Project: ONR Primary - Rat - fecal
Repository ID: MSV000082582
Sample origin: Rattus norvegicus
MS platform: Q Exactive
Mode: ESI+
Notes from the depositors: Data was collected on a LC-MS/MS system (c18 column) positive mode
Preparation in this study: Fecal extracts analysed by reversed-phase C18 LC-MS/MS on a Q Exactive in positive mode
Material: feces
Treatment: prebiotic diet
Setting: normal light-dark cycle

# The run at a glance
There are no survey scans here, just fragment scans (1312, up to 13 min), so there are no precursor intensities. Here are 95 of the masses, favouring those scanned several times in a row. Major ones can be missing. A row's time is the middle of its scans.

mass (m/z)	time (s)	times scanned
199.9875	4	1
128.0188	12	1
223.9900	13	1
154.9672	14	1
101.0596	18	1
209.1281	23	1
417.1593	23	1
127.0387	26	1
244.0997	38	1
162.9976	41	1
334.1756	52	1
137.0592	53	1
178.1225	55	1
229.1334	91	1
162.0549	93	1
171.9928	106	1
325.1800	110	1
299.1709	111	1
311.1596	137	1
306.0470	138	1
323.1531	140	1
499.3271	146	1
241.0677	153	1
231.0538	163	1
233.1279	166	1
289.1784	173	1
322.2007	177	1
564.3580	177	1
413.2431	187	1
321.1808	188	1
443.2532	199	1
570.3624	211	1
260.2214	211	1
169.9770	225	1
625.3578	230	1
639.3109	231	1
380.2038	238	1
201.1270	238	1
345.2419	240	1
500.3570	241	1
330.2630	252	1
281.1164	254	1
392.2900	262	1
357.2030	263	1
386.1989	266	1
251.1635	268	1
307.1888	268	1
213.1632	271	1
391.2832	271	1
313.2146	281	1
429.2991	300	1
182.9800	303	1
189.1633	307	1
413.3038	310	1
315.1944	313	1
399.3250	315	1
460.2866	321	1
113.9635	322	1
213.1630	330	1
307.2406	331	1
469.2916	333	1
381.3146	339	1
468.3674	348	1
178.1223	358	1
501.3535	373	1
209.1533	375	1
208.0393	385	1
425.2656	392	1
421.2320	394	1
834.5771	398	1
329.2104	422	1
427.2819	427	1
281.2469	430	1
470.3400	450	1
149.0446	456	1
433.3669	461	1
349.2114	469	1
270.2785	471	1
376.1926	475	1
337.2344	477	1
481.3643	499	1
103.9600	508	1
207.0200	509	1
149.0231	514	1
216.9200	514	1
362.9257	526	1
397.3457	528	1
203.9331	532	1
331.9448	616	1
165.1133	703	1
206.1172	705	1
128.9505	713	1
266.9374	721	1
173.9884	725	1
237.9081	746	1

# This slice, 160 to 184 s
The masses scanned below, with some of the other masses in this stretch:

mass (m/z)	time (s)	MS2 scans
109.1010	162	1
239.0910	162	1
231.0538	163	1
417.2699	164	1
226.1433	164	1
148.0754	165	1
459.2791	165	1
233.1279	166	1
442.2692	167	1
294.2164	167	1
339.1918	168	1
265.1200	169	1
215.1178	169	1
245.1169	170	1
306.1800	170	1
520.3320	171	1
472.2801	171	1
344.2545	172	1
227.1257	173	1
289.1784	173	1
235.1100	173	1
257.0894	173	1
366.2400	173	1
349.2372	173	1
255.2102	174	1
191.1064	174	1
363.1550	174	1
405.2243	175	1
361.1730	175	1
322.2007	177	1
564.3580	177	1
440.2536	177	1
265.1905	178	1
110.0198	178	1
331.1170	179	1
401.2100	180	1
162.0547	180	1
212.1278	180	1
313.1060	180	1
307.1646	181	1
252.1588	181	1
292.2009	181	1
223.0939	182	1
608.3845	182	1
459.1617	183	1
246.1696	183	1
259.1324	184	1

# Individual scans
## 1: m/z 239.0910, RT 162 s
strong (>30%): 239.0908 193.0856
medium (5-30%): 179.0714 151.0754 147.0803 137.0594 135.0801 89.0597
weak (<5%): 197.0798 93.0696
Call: C12H15O5+; most likely C12H14O5 as [M+H]+. No structure assigned. (p = 0.83).
Annotated peaks:
- 239.0908 C12H15O5+ precursor
- 197.0798 C10H13O4+ loss of C2H2O
- 193.0856 C11H13O3+ loss of CH2O2
- 151.0754 C9H11O2+ loss of C3H4O3
- 147.0803 C10H11O+ loss of C2H4O4
- 137.0594 C8H9O2+
- 135.0801 C9H11O+
- 93.0696 C7H9+
- 89.0597 C4H9O2+

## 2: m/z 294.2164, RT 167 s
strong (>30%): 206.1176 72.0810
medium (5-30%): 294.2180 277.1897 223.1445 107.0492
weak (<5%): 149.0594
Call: C16H28N3O2+; most likely C16H27N3O2 as [M+H]+. No structure assigned. (p = 0.99).
Structure candidates for C16H27N3O2 [M+H]+, most likely first:
- NCCCCNCCCNC(=O)CCc1ccc(O)cc1 (in silico), p=19%
- NCCCNCCCCNC(=O)CCc1ccc(O)cc1 (in silico), p=5%
- something else, p=76%
Annotated peaks:
- 294.2180 C16H28N3O2+ precursor
- 223.1445 C12H19N2O2+ loss of C4H9N
- 206.1176 C12H16NO2+ loss of C4H12N2
- 149.0594 C9H9O2+
- 107.0492 C7H7O+
- 72.0810 C4H10N+

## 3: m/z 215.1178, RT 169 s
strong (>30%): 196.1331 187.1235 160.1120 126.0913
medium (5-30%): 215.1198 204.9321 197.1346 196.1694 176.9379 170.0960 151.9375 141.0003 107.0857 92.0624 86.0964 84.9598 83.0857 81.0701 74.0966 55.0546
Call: Composition C13H15N2O+; not identified further. A better scan would help confirm this. (p = 0.95).
Annotated peaks:
- 215.1198 C13H15N2O+ precursor
- 187.1235 C12H15N2+ loss of CO
- 170.0960 C12H12N+ loss of CH3NO
- 160.1120 C11H14N+ loss of C2HNO
- 126.0913 C7H12NO+ loss of C6H3N
- 107.0857 C8H11+
- 83.0857 C6H11+
- 81.0701 C6H9+
- 55.0546 C4H7+

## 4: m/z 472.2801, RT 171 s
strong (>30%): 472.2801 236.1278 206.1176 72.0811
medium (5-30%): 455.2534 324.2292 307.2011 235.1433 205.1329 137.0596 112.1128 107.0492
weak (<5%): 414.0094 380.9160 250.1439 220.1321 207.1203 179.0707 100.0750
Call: C26H38N3O5+; most likely C26H37N3O5 as [M+H]+. No structure assigned. (p = 0.93).
Structure candidates for C26H37N3O5 [M+H]+, most likely first:
- COc1cc(CCC(=O)NCCCN(CCCCN)C(=O)CCc2ccc(O)cc2)ccc1O (in silico), p=12%
- COc1cc(CCC(=O)N(CCCCN)CCCNC(=O)CCc2ccc(O)cc2)ccc1O (in silico), p=5%
- something else, p=83%
Annotated peaks:
- 472.2801 C26H38N3O5+ precursor
- 455.2534 C26H35N2O5+ loss of NH3
- 307.2011 C17H27N2O3+
- 250.1439 C14H20NO3+
- 236.1278 C13H18NO3+
- 235.1433 C13H19N2O2+
- 220.1321 C13H18NO2+
- 206.1176 C12H16NO2+
- 205.1329 C12H17N2O+
- 179.0707 C10H11O3+
- 137.0596 C8H9O2+
- 112.1128 C7H14N+
- 107.0492 C7H7O+
- 100.0750 C5H10NO+
- 72.0811 C4H10N+

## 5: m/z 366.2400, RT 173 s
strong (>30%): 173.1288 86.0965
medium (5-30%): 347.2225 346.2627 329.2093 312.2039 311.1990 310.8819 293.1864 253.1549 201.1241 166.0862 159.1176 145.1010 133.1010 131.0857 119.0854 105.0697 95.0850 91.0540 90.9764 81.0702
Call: Fragments with one fitting formula: 173.1288 C8H17N2O2+, 145.1010 C11H13+, 133.1010 C10H13+, 131.0857 C10H11+, 119.0854 C9H11+, 105.0697 C8H9+, 95.0850 C7H11+, 91.0540 C7H7+, 86.0965 C5H12N+, 81.0702 C6H9+. Commonly read as 86.0965 (leucine or isoleucine immonium), though other structures fit.

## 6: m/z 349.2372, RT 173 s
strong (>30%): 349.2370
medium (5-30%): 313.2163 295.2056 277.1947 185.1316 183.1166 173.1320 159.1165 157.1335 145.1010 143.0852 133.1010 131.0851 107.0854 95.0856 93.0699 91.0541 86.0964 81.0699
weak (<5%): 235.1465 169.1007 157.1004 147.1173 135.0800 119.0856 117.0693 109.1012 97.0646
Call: Neutral losses: 2 H2O to 313.2163, 3 H2O to 295.2056. Fragments with one fitting formula: 173.1320 C13H17+, 159.1165 C12H15+, 157.1335 C8H17N2O+, 157.1004 C12H13+, 147.1173 C11H15+, 145.1010 C11H13+, 143.0852 C11H11+, 135.0800 C9H11O+, 133.1010 C10H13+, 131.0851 C10H11+, 119.0856 C9H11+, 117.0693 C9H9+, 109.1012 C8H13+, 107.0854 C8H11+, 97.0646 C6H9O+, 95.0856 C7H11+, 93.0699 C7H9+, 91.0541 C7H7+, 86.0964 C5H12N+, 81.0699 C6H9+. Commonly read as 91.0541 (benzyl or tropylium), 86.0964 (leucine or isoleucine immonium), though other structures fit.

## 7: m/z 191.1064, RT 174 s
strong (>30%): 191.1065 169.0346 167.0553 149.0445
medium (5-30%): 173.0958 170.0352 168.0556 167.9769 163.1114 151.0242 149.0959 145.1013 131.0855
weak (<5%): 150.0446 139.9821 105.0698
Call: Composition C12H15O2+; not identified further. A better scan would help confirm this. Some main peaks are unassigned, so the spectrum may be mixed.

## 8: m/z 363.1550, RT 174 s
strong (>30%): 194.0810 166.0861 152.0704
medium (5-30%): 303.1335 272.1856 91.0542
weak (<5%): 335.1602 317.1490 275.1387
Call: Ion formula probably C18H23N2O6+. (p = 0.50).
Annotated peaks:
- 335.1602 C17H23N2O5+ loss of CO
- 317.1490 C17H21N2O4+ loss of CH2O2
- 303.1335 C16H19N2O4+ loss of C2H4O2
- 275.1387 C15H19N2O3+ loss of C3H4O3
- 194.0810 C10H12NO3+
- 166.0861 C9H12NO2+
- 152.0704 C8H10NO2+
- 91.0542 C7H7+

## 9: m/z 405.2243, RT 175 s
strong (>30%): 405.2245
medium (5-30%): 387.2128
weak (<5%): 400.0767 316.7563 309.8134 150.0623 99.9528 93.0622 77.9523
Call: C21H34NaO6+; most likely C21H34O6 as [M+Na]+. No structure assigned. (p = 0.75).
Structure candidates for C21H34O6 [M+Na]+, most likely first:
- Stemphyloxin I, CCC(CO)C1C(C)(O)C(=O)C2CC(C)(O)CC(C)C2C1(C)C(=O)C=CO, p=27%
- Bicycloalternarene B, CC(=CCCC(C)(O)C1CC2=C(CCC(O)C2=O)O1)CCC(O)C(C)(C)O, p=5%
- Bicycloalternarene A, CC(C)=CCCC(C)(O)C(O)CCC(C)(O)C1CC2=C(CCC(O)C2=O)O1, p=4%
- something else, p=64%
Annotated peaks:
- 405.2245 C21H34NaO6+ precursor
- 387.2128 C21H32NaO5+ loss of H2O

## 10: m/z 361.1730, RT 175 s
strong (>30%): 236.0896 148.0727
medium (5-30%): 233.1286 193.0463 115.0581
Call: Ranked ion formulas (unconfirmed): C17H26N2NaO5+, score 0.11.

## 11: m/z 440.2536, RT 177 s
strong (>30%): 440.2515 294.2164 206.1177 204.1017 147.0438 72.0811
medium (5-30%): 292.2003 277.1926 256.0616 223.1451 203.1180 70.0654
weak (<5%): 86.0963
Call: C25H34N3O4+; most likely C25H33N3O4 as [M+H]+. No structure assigned. (p = 0.94). Likely class: Cinnamic acids and derivatives.
Structure candidates for C25H33N3O4 [M+H]+, most likely first:
- O=C(C=Cc1ccc(O)cc1)NCCCCNCCCNC(=O)CCc1ccc(O)cc1 (in silico), p=10%
- NCCCCN(CCCNC(=O)CCc1ccc(O)cc1)C(=O)C=Cc1ccc(O)cc1 (in silico), p=8%
- something else, p=82%
Annotated peaks:
- 440.2515 C25H34N3O4+ precursor
- 294.2164 C16H28N3O2+
- 206.1177 C12H16NO2+
- 204.1017 C12H14NO2+
- 203.1180 C12H15N2O+
- 147.0438 C9H7O2+
- 86.0963 C5H12N+
- 72.0811 C4H10N+
- 70.0654 C4H8N+

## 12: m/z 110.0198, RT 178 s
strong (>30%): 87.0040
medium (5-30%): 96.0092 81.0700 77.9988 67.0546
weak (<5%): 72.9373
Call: Likely inorganic or metal-containing ion. A better scan would help confirm this. (p = 0.90)

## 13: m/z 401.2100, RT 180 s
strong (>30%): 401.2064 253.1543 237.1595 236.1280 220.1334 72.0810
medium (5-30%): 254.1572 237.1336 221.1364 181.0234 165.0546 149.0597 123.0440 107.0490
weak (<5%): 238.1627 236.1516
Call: Ranked ion formulas (unconfirmed): C19H33N2O5S+, score 0.68. The first would be C19H32N2O5S as [M+H]+. Under C19H33N2O5S+: assigned ions: 253.1543 C13H21N2O3+, 237.1595 C13H21N2O2+, 236.1280 C13H18NO3+, 220.1334 C13H18NO2+, 181.0234 C7H5N2O4+, 165.0546 C9H9O3+, 149.0597 C9H9O2+, 123.0440 C7H7O2+, 107.0490 C7H7O+, 72.0810 C4H10N+.

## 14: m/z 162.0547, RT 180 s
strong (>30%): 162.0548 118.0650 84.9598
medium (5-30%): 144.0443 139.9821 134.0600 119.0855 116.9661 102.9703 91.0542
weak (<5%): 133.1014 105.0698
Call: [M+H]+ of C9H7NO2; a weak lead is Indole-3-carboxylic acid, O=C(O)c1c[nH]c2ccccc12 or something close to it. (p = 0.51).
Annotated peaks:
- 162.0548 C9H8NO2+ precursor
- 144.0443 C9H6NO+ loss of H2O
- 134.0600 C8H8NO+ loss of CO
- 118.0650 C8H8N+ loss of CO2
- 91.0542 C7H7+ loss of C2HNO2

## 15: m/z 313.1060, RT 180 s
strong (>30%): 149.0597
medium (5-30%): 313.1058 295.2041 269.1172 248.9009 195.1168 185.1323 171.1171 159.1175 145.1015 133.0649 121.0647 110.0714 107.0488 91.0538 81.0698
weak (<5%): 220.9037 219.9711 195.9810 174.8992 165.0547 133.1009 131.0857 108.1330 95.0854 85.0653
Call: Composition C18H17O5+; not identified further. (p = 0.92).
Annotated peaks:
- 313.1058 C18H17O5+ precursor
- 269.1172 C17H17O3+ loss of CO2
- 195.1168 C15H15+
- 165.0547 C9H9O3+
- 149.0597 C9H9O2+
- 145.1015 C11H13+
- 133.1009 C10H13+
- 133.0649 C9H9O+
- 131.0857 C10H11+
- 121.0647 C8H9O+
- 107.0488 C7H7O+
- 95.0854 C7H11+
- 91.0538 C7H7+
- 85.0653 C5H9O+
- 81.0698 C6H9+

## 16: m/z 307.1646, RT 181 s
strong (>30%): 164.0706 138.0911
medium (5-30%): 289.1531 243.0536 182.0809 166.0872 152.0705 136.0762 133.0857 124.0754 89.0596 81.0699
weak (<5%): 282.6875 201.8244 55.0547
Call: Composition C16H23N2O4+; not identified further. (p = 0.99).
Annotated peaks:
- 182.0809 C9H12NO3+
- 164.0706 C9H10NO2+
- 152.0705 C8H10NO2+
- 138.0911 C8H12NO+
- 136.0762 C8H10NO+
- 124.0754 C7H10NO+
- 81.0699 C6H9+
- 55.0547 C4H7+

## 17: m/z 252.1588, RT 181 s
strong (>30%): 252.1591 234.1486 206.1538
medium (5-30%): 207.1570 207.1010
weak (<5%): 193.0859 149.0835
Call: C14H22NO3+; most likely C14H21NO3 as [M+H]+. No structure assigned. (p = 0.93).
Structure candidates for C14H21NO3 [M+H]+, most likely first:
- CC(C)CC(NCCc1ccc(O)cc1)C(=O)O, p=10%
- 8-(5-hydroxy-6-methyl-2-pyridinyl)octanoic acid, Cc1nc(CCCCCCCC(=O)O)ccc1O, p=6%
- 2-[(2-hydroxy-2-phenylethyl)amino]-4-methylpentanoic acid, CC(C)CC(NCC(O)c1ccccc1)C(=O)O, p=5%
- something else, p=79%
Annotated peaks:
- 252.1591 C14H22NO3+ precursor
- 234.1486 C14H20NO2+ loss of H2O
- 207.1010 C12H15O3+ loss of C2H7N
- 206.1538 C13H20NO+ loss of CH2O2
- 193.0859 C11H13O3+ loss of C3H9N

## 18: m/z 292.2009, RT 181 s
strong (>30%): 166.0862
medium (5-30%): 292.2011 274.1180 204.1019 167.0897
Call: Composition C16H26N3O2+; not identified further. (p = 0.99).
Structure candidates for C16H25N3O2 [M+H]+, most likely first:
- NCCCCNCCCNC(=O)C=Cc1ccc(O)cc1 (in silico), p=13%
- p-Coumaroyl spermidine, NCCCNCCCCNC(=O)C=Cc1ccc(O)cc1, p=7%
- something else, p=80%
Annotated peaks:
- 292.2011 C16H26N3O2+ precursor
- 204.1019 C12H14NO2+ loss of C4H12N2
- 166.0862 C9H12NO2+

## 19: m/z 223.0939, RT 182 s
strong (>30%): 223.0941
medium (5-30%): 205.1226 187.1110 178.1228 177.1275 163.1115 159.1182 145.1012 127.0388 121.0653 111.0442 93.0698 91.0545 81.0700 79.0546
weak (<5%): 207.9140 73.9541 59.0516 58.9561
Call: Ion formula probably C10H16NaO4+. A better scan would help confirm this.

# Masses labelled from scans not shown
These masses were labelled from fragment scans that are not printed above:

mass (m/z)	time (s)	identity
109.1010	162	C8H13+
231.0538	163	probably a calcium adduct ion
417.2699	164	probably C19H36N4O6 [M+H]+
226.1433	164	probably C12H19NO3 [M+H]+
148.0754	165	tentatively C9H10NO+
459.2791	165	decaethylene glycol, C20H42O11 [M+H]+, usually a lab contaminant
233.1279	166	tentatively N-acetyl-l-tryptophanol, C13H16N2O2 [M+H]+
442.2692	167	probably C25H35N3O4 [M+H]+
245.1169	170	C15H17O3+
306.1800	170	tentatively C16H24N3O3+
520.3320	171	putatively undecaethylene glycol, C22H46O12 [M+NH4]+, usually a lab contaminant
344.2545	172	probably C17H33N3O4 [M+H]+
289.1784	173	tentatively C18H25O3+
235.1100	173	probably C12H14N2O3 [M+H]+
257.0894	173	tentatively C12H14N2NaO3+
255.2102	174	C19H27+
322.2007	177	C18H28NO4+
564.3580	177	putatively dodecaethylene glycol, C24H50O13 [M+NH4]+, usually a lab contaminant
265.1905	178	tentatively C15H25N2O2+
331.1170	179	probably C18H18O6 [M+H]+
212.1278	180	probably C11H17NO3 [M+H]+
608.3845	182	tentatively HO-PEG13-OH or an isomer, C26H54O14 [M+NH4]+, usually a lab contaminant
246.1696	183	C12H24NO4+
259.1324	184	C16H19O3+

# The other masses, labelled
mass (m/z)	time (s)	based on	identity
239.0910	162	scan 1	probably C12H14O5 [M+H]+
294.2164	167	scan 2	probably C16H27N3O2 [M+H]+
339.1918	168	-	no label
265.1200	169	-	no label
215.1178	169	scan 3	probably C13H15N2O+
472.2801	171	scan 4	probably C26H37N3O5 [M+H]+
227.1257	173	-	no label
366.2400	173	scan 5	no label
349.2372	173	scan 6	no label
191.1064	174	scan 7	probably C12H15O2+ (the spectrum may be mixed)
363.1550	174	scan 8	tentatively C18H23N2O6+
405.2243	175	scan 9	probably C21H34O6 [M+Na]+
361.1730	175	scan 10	no label
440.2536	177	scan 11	probably C25H33N3O4 [M+H]+
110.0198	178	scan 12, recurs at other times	probably an inorganic or metal-containing ion (perhaps background, or a peak's tail)
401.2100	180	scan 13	no label
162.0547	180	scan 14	tentatively Indole-3-carboxylic acid or an isomer, C9H7NO2 [M+H]+
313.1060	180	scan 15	C18H17O5+
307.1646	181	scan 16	C16H23N2O4+
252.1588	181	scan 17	probably C14H21NO3 [M+H]+
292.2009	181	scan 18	C16H26N3O2+
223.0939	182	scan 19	tentatively C10H16NaO4+
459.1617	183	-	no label